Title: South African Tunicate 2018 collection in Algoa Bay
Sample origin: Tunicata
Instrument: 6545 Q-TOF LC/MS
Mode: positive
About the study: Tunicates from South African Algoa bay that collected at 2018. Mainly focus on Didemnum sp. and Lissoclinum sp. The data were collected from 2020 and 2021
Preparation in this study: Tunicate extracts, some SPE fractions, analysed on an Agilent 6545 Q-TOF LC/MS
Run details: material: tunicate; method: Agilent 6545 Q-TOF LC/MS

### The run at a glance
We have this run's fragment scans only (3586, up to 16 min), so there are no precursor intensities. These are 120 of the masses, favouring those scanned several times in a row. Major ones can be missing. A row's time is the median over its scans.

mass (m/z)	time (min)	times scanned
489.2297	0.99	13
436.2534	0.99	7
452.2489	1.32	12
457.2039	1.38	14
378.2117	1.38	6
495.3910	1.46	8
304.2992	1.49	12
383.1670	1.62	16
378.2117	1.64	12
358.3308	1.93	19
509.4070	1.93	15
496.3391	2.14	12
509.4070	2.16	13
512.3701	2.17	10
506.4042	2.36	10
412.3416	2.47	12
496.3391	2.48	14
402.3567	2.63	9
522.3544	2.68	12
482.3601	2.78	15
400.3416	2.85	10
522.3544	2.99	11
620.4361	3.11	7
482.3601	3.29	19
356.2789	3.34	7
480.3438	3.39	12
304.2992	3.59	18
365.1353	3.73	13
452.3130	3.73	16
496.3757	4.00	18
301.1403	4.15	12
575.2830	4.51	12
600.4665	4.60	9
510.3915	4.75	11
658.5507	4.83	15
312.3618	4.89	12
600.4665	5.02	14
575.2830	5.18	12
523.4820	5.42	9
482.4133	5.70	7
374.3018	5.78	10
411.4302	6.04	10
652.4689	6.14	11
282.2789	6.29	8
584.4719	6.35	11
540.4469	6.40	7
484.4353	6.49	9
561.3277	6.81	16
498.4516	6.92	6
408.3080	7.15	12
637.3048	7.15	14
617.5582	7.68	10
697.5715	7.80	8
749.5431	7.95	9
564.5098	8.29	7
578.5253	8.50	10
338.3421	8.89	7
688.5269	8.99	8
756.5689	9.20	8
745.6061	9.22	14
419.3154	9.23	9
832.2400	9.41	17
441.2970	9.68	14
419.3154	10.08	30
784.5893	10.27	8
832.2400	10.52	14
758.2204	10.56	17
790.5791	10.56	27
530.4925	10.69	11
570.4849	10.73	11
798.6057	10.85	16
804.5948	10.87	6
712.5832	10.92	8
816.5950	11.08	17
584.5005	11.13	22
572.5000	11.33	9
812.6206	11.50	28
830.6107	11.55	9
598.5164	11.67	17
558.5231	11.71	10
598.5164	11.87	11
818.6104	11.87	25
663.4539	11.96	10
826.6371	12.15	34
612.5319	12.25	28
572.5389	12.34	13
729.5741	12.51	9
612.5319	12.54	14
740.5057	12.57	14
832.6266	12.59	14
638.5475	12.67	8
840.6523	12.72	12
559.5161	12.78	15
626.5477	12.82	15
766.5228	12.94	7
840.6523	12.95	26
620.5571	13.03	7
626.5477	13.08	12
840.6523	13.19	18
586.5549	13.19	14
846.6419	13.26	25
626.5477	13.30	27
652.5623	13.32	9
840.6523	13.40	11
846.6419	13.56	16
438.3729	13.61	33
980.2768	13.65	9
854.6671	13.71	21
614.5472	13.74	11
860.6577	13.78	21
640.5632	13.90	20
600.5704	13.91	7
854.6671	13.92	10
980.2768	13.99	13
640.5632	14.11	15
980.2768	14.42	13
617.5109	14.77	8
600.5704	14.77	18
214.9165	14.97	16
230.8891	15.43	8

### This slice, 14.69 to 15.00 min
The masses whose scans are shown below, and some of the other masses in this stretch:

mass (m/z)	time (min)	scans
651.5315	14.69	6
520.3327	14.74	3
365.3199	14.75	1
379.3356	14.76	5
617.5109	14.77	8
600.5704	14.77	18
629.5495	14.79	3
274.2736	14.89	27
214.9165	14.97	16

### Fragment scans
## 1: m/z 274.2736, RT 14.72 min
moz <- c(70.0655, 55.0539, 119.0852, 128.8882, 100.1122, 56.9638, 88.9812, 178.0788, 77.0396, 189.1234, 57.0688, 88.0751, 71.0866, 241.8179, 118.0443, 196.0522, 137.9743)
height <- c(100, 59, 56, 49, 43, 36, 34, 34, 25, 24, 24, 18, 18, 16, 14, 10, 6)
C16H36NO2+; most likely C16H35NO2 as [M+H]+. No structure assigned.

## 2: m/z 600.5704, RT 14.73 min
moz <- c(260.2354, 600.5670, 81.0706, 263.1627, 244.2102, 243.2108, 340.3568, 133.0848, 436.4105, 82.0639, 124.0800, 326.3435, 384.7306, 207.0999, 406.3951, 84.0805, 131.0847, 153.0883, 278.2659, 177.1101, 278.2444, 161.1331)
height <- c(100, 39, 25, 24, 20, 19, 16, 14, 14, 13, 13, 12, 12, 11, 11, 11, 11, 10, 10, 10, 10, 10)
Tentative composition C40H74NO2+. Another ion of the same compound would help confirm this.

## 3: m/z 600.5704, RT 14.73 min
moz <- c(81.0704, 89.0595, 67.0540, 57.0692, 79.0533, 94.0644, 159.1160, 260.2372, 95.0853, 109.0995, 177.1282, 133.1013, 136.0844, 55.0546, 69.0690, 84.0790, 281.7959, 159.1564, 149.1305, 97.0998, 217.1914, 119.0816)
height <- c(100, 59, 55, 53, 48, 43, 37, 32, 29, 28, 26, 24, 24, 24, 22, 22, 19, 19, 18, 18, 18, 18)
Tentative composition C40H74NO2+. Another ion of the same compound would help confirm this. (p = 0.73).
Assigned peaks: 55.0546: C4H7+ | 57.0692: C4H9+ | 67.0540: C5H7+ | 69.0690: C5H9+ | 79.0533: C6H7+ | 81.0704: C6H9+ | 94.0644: C6H8N+ | 95.0853: C7H11+ | 133.1013: C10H13+ | 159.1160: C12H15+ | 177.1282: C12H17O+ | 260.2372: C18H30N+

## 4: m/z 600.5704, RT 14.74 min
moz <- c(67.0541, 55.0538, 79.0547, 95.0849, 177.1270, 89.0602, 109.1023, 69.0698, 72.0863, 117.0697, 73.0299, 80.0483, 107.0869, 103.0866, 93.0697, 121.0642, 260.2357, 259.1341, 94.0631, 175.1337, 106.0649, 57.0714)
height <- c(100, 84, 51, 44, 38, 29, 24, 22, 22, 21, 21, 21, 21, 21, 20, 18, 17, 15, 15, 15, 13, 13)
Tentative composition C40H74NO2+. Another ion of the same compound would help confirm this. (p = 0.84).
Assigned peaks: 55.0538: C4H7+ | 67.0541: C5H7+ | 69.0698: C5H9+ | 79.0547: C6H7+ | 93.0697: C7H9+ | 95.0849: C7H11+ | 106.0649: C7H8N+ | 117.0697: C9H9+ | 121.0642: C8H9O+ | 177.1270: C12H17O+ | 260.2357: C18H30N+

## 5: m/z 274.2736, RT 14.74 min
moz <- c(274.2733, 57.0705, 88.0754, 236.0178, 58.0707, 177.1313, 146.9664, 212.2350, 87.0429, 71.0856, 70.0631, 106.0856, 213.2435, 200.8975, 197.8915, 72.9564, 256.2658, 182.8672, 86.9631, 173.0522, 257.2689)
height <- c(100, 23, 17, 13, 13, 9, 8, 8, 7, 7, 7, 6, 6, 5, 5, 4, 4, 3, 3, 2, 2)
C16H36NO2+; most likely C16H35NO2 as [M+H]+. No structure assigned.

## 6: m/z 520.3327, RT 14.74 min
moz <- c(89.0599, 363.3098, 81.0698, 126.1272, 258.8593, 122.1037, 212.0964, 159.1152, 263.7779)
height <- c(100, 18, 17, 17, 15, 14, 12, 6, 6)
[M+NH4]+ of C22H46O12, probably undecaethylene glycol, OCCOCCOCCOCCOCCOCCOCCOCCOCCOCCOCCO. (p = 0.83).
Candidates for C22H46O12 [M+NH4]+, with the chance of each: undecaethylene glycol, OCCOCCOCCOCCOCCOCCOCCOCCOCCOCCOCCO, p=83% | something else, p=17%
Assigned peaks: 81.0698: C6H9+ | 89.0599: C4H9O2+ (*CCOCCO) | 363.3098: C20H43O5+

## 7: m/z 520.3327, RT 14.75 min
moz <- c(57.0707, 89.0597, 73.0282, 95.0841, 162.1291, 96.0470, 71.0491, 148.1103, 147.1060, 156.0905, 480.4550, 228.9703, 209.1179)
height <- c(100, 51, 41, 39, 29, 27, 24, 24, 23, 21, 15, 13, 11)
[M+NH4]+ of C22H46O12, probably undecaethylene glycol, OCCOCCOCCOCCOCCOCCOCCOCCOCCOCCOCCO. A better scan would help confirm this. (p = 0.79).
Candidates for C22H46O12 [M+NH4]+, with the chance of each: undecaethylene glycol, OCCOCCOCCOCCOCCOCCOCCOCCOCCOCCOCCO, p=79% | something else, p=21%
Assigned peaks: 57.0707: C4H9+ | 71.0491: C4H7O+ | 73.0282: C3H5O2+ | 89.0597: C4H9O2+ (*CCOCCO) | 209.1179: C12H17O3+

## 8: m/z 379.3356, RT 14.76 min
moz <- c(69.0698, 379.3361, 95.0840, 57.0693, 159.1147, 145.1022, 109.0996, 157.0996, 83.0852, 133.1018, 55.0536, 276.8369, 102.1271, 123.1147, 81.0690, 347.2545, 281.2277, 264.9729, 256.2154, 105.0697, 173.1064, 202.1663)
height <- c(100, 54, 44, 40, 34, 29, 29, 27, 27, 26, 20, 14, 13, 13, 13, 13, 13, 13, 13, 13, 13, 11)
Tentative composition C28H43+.

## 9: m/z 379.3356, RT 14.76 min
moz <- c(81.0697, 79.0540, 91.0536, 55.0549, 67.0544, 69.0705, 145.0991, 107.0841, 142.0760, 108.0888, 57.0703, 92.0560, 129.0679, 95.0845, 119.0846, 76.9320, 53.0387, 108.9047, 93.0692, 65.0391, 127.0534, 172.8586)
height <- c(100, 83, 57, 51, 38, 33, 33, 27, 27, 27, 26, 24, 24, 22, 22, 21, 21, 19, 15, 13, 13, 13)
The ion is C28H43+. A better scan would help confirm this. (p = 0.93).
Candidates, with the chance of each: Ergosterol, CC(C)C(C)C=CC(C)C1CCC2C3=CC=C4CC(O)CCC4(C)C3CCC21C as [M+H-H2O]+, p=15% | CC(C)C(C)C=CC(C)C1CCC2C3C=CC4=CC=CCC4(C)C3CCC12C as [M+H]+, p=11% | ergosta-7,22-diene-3beta,6beta-diol, CC(C)C(C)C=CC(C)C1CCC2C3=CC(O)C4CC(O)CCC4(C)C3CCC21C as [M+H-2H2O]+, p=9% | Vitamin D2, C=C1CCC(O)CC1=CC=C1CCCC2(C)C1CCC2C(C)C=CC(C)C(C)C as [M+H-H2O]+, p=4% | something else, p=61%
Assigned peaks: 53.0387: C4H5+ | 55.0549: C4H7+ | 57.0703: C4H9+ | 65.0391: C5H5+ | 67.0544: C5H7+ | 69.0705: C5H9+ | 79.0540: C6H7+ | 81.0697: C6H9+ | 91.0536: C7H7+ | 93.0692: C7H9+ | 95.0845: C7H11+ | 119.0846: C9H11+ | 127.0534: C10H7+

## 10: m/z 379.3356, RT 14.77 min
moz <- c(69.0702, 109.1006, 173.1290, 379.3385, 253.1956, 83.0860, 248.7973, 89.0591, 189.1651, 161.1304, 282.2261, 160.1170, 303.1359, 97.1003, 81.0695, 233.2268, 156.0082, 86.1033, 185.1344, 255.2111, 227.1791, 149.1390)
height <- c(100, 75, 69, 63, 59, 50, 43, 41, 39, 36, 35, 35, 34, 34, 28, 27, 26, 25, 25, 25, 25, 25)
By mass alone: 149.1390 C5H17N4O+, 109.1006 C8H13+, 97.1003 C7H13+, 89.0591 C4H9O2+, 83.0860 C6H11+, 81.0695 C6H9+, 69.0702 C5H9+. Often a marker: 89.0591 (polyethylene glycol unit); isomers are possible.

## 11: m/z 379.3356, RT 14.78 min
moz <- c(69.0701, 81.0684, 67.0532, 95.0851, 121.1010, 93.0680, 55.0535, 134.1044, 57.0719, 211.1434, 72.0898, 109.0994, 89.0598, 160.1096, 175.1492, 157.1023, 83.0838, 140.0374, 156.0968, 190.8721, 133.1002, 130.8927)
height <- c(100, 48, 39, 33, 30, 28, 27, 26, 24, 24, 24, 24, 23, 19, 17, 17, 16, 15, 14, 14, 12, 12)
Tentative composition C28H43+. A better scan would help confirm this.

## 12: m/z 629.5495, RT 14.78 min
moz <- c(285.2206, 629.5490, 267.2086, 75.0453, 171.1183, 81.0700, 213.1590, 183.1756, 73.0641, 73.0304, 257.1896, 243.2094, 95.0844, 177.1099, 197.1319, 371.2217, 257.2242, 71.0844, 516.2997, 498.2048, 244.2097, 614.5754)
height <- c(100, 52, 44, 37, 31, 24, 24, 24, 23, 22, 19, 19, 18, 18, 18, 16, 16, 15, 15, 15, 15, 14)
Tentative composition C41H73O4+.

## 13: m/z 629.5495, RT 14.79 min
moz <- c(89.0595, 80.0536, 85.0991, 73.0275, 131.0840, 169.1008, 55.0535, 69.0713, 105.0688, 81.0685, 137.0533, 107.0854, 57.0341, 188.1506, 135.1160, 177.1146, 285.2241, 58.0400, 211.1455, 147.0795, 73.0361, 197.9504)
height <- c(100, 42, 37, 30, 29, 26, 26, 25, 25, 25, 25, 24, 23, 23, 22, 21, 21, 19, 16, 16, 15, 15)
By mass alone: 169.1008 C13H13+, 135.1160 C10H15+, 107.0854 C8H11+, 89.0595 C4H9O2+, 73.0275 C3H5O2+, 57.0341 C3H5O+, 55.0535 C4H7+. Often a marker: 89.0595 (polyethylene glycol unit); isomers are possible.

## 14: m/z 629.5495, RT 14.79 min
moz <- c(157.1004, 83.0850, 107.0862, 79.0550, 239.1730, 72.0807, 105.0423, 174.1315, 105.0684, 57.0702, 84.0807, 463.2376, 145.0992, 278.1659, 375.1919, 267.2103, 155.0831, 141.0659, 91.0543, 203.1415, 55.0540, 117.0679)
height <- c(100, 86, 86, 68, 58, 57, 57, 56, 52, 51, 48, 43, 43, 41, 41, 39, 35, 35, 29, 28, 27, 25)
By mass alone: 157.1004 C12H13+, 141.0659 C6H9N2O2+, 107.0862 C8H11+, 91.0543 C7H7+, 84.0807 C5H10N+, 83.0850 C6H11+, 79.0550 C6H7+, 72.0807 C4H10N+, 57.0702 C4H9+, 55.0540 C4H7+. Often a marker: 91.0543 (benzyl or tropylium), 84.0807 (lysine or pipecolate immonium); isomers are possible.

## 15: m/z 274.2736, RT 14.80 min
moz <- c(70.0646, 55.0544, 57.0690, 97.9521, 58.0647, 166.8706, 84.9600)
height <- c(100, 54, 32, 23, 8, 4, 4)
[M+H]+ of C16H35NO2; probably Lauryldiethanolamine, CCCCCCCCCCCCN(CCO)CCO or a near isomer. (p = 0.78).
Assigned peaks: 55.0544: C4H7+ | 57.0690: C4H9+ | 58.0647: C3H8N+ | 70.0646: C4H8N+

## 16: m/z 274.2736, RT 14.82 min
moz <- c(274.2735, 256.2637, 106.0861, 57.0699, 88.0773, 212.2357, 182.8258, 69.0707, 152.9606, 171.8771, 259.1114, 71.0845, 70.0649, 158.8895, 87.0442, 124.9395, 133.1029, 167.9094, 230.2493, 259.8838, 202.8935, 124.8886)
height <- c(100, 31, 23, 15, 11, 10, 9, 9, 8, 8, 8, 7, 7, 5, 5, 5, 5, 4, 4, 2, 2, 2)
Tentatively Lauryldiethanolamine, CCCCCCCCCCCCN(CCO)CCO or a related isomer (C16H35NO2, [M+H]+). (p = 0.55).
Candidates, with the chance of each: Lauryldiethanolamine, CCCCCCCCCCCCN(CCO)CCO as [M+H]+, p=34% | Palmitic acid, CCCCCCCCCCCCCCCC(=O)O as [M+NH4]+, p=12% | something else, p=54%
Assigned peaks: 57.0699: C4H9+ | 69.0707: C5H9+ | 70.0649: C4H8N+ | 71.0845: C5H11+ | 87.0442: C4H7O2+ | 106.0861: C4H12NO2+ | 256.2637: C16H34NO+ (H2O lost) | 274.2735: C16H36NO2+ (precursor)

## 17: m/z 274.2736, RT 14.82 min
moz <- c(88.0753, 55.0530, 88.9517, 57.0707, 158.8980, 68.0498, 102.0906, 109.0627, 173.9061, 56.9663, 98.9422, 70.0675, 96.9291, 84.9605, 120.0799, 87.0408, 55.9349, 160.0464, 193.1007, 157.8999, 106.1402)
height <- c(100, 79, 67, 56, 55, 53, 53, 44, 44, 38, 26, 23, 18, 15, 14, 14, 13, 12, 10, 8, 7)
C16H36NO2+; most likely C16H35NO2 as [M+H]+. No structure assigned. Much of the strong signal is not assigned to this ion.

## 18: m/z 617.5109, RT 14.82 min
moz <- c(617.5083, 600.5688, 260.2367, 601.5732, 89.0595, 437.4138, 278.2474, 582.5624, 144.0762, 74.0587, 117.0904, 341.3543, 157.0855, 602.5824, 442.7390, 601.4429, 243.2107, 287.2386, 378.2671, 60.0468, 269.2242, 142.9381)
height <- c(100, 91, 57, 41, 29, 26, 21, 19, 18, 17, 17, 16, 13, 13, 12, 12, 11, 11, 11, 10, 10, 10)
By mass alone: 144.0762 C5H10N3O2+, 89.0595 C4H9O2+. Often a marker: 89.0595 (polyethylene glycol unit); isomers are possible.

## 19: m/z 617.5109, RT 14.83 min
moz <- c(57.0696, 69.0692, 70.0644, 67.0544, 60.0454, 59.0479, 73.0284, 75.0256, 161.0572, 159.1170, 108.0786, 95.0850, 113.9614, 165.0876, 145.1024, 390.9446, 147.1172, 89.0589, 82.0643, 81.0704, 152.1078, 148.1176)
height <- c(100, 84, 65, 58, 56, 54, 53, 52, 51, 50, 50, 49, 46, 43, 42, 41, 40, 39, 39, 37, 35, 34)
By mass alone: 159.1170 C12H15+, 147.1172 C11H15+, 95.0850 C7H11+, 89.0589 C4H9O2+, 82.0643 C5H8N+, 81.0704 C6H9+, 73.0284 C3H5O2+, 70.0644 C4H8N+, 69.0692 C5H9+, 67.0544 C5H7+, 57.0696 C4H9+. Often a marker: 89.0589 (polyethylene glycol unit), 70.0644 (proline immonium); isomers are possible.

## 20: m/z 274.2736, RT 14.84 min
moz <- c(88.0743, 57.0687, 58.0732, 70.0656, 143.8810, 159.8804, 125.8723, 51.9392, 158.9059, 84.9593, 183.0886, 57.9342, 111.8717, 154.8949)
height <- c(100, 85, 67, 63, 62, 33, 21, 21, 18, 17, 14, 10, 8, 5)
C16H36NO2+; most likely C16H35NO2 as [M+H]+. No structure assigned. Much of the strong signal is not assigned to this ion.

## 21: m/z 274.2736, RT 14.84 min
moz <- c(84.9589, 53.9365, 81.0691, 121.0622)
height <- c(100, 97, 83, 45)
Tentative composition C16H36NO2+. Much of the strong signal is not assigned to this ion.

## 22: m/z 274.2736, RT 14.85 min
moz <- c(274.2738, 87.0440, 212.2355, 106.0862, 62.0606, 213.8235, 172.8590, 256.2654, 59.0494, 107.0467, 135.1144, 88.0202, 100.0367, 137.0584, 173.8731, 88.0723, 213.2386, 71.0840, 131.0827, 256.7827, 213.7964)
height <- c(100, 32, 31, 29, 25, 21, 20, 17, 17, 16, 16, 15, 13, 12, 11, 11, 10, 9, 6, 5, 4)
The ion is C16H36NO2+.

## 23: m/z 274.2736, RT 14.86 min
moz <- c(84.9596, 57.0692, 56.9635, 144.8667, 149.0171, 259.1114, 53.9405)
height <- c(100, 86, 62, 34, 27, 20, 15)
Tentative composition C16H36NO2+. Much of the strong signal is not assigned to this ion.

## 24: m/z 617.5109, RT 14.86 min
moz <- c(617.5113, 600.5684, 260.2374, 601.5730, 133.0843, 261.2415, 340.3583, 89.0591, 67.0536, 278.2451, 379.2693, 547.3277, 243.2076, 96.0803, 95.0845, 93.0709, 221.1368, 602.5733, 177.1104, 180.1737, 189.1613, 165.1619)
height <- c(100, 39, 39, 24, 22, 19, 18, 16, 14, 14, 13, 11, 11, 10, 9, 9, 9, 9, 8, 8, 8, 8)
By mass alone: 96.0803 C6H10N+, 89.0591 C4H9O2+, 67.0536 C5H7+. Often a marker: 89.0591 (polyethylene glycol unit); isomers are possible.

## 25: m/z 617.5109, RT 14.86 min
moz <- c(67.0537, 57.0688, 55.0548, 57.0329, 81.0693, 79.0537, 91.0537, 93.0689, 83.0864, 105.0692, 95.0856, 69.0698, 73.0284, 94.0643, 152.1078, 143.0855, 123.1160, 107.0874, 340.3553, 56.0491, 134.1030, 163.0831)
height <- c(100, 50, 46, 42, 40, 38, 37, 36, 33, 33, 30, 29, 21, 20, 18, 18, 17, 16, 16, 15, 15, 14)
Tentative composition C39H69O5+.
Assigned peaks: 55.0548: C4H7+ | 57.0329: C3H5O+ | 67.0537: C5H7+ | 69.0698: C5H9+ | 73.0284: C3H5O2+ | 79.0537: C6H7+ | 81.0693: C6H9+ | 83.0864: C6H11+ | 91.0537: C7H7+ | 93.0689: C7H9+ | 95.0856: C7H11+ | 105.0692: C8H9+ | 123.1160: C9H15+ | 143.0855: C11H11+

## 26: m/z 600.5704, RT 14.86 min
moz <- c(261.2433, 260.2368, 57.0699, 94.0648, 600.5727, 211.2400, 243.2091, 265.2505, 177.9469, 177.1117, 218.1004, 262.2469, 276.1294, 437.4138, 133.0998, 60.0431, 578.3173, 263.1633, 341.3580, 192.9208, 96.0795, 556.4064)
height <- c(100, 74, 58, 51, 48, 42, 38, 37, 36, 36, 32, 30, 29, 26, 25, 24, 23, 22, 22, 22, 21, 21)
By mass alone: 94.0648 C6H8N+, 57.0699 C4H9+.

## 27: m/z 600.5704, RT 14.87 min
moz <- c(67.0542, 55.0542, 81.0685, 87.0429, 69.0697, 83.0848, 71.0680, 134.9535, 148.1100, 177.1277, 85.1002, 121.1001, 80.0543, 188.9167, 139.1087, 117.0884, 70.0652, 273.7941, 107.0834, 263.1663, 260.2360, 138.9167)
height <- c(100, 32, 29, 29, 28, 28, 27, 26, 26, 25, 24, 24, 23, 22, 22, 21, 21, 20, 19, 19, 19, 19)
By mass alone: 83.0848 C6H11+, 70.0652 C4H8N+, 69.0697 C5H9+, 67.0542 C5H7+, 55.0542 C4H7+. Often a marker: 70.0652 (proline immonium); isomers are possible. Ranked ion formulas (unconfirmed): C40H74NO2+ 0.14.

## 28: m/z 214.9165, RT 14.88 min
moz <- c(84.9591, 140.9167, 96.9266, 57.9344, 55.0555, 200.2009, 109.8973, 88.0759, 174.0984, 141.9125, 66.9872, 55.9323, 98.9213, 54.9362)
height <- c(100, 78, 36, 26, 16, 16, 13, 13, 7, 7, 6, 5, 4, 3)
Reads as inorganic or metal-containing ion. (p = 0.80)

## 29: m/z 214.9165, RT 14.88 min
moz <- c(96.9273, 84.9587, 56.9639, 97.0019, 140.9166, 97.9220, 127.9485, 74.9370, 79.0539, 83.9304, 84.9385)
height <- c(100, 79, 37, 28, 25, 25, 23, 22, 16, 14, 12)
Reads as inorganic or metal-containing ion. (p = 0.80)

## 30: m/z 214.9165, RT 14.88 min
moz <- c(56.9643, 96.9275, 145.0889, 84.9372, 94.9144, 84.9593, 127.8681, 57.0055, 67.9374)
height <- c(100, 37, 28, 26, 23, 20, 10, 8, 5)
Reads as inorganic or metal-containing ion. (p = 0.80)

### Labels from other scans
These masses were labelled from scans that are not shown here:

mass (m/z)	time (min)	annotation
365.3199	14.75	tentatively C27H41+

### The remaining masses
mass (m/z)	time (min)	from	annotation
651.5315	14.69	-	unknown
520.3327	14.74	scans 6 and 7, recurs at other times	likely undecaethylene glycol, C22H46O12 [M+NH4]+, usually a lab contaminant (perhaps background, or a peak's tail)
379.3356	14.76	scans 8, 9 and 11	tentatively C28H43+
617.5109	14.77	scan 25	tentatively C39H69O5+
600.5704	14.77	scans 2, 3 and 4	tentatively C40H74NO2+
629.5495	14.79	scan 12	tentatively C41H73O4+
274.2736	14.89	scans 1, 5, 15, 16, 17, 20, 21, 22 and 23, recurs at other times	likely Lauryldiethanolamine or an isomer, C16H35NO2 [M+H]+, usually a lab contaminant (perhaps background, or a peak's tail)
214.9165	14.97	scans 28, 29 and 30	probably an inorganic or metal-containing ion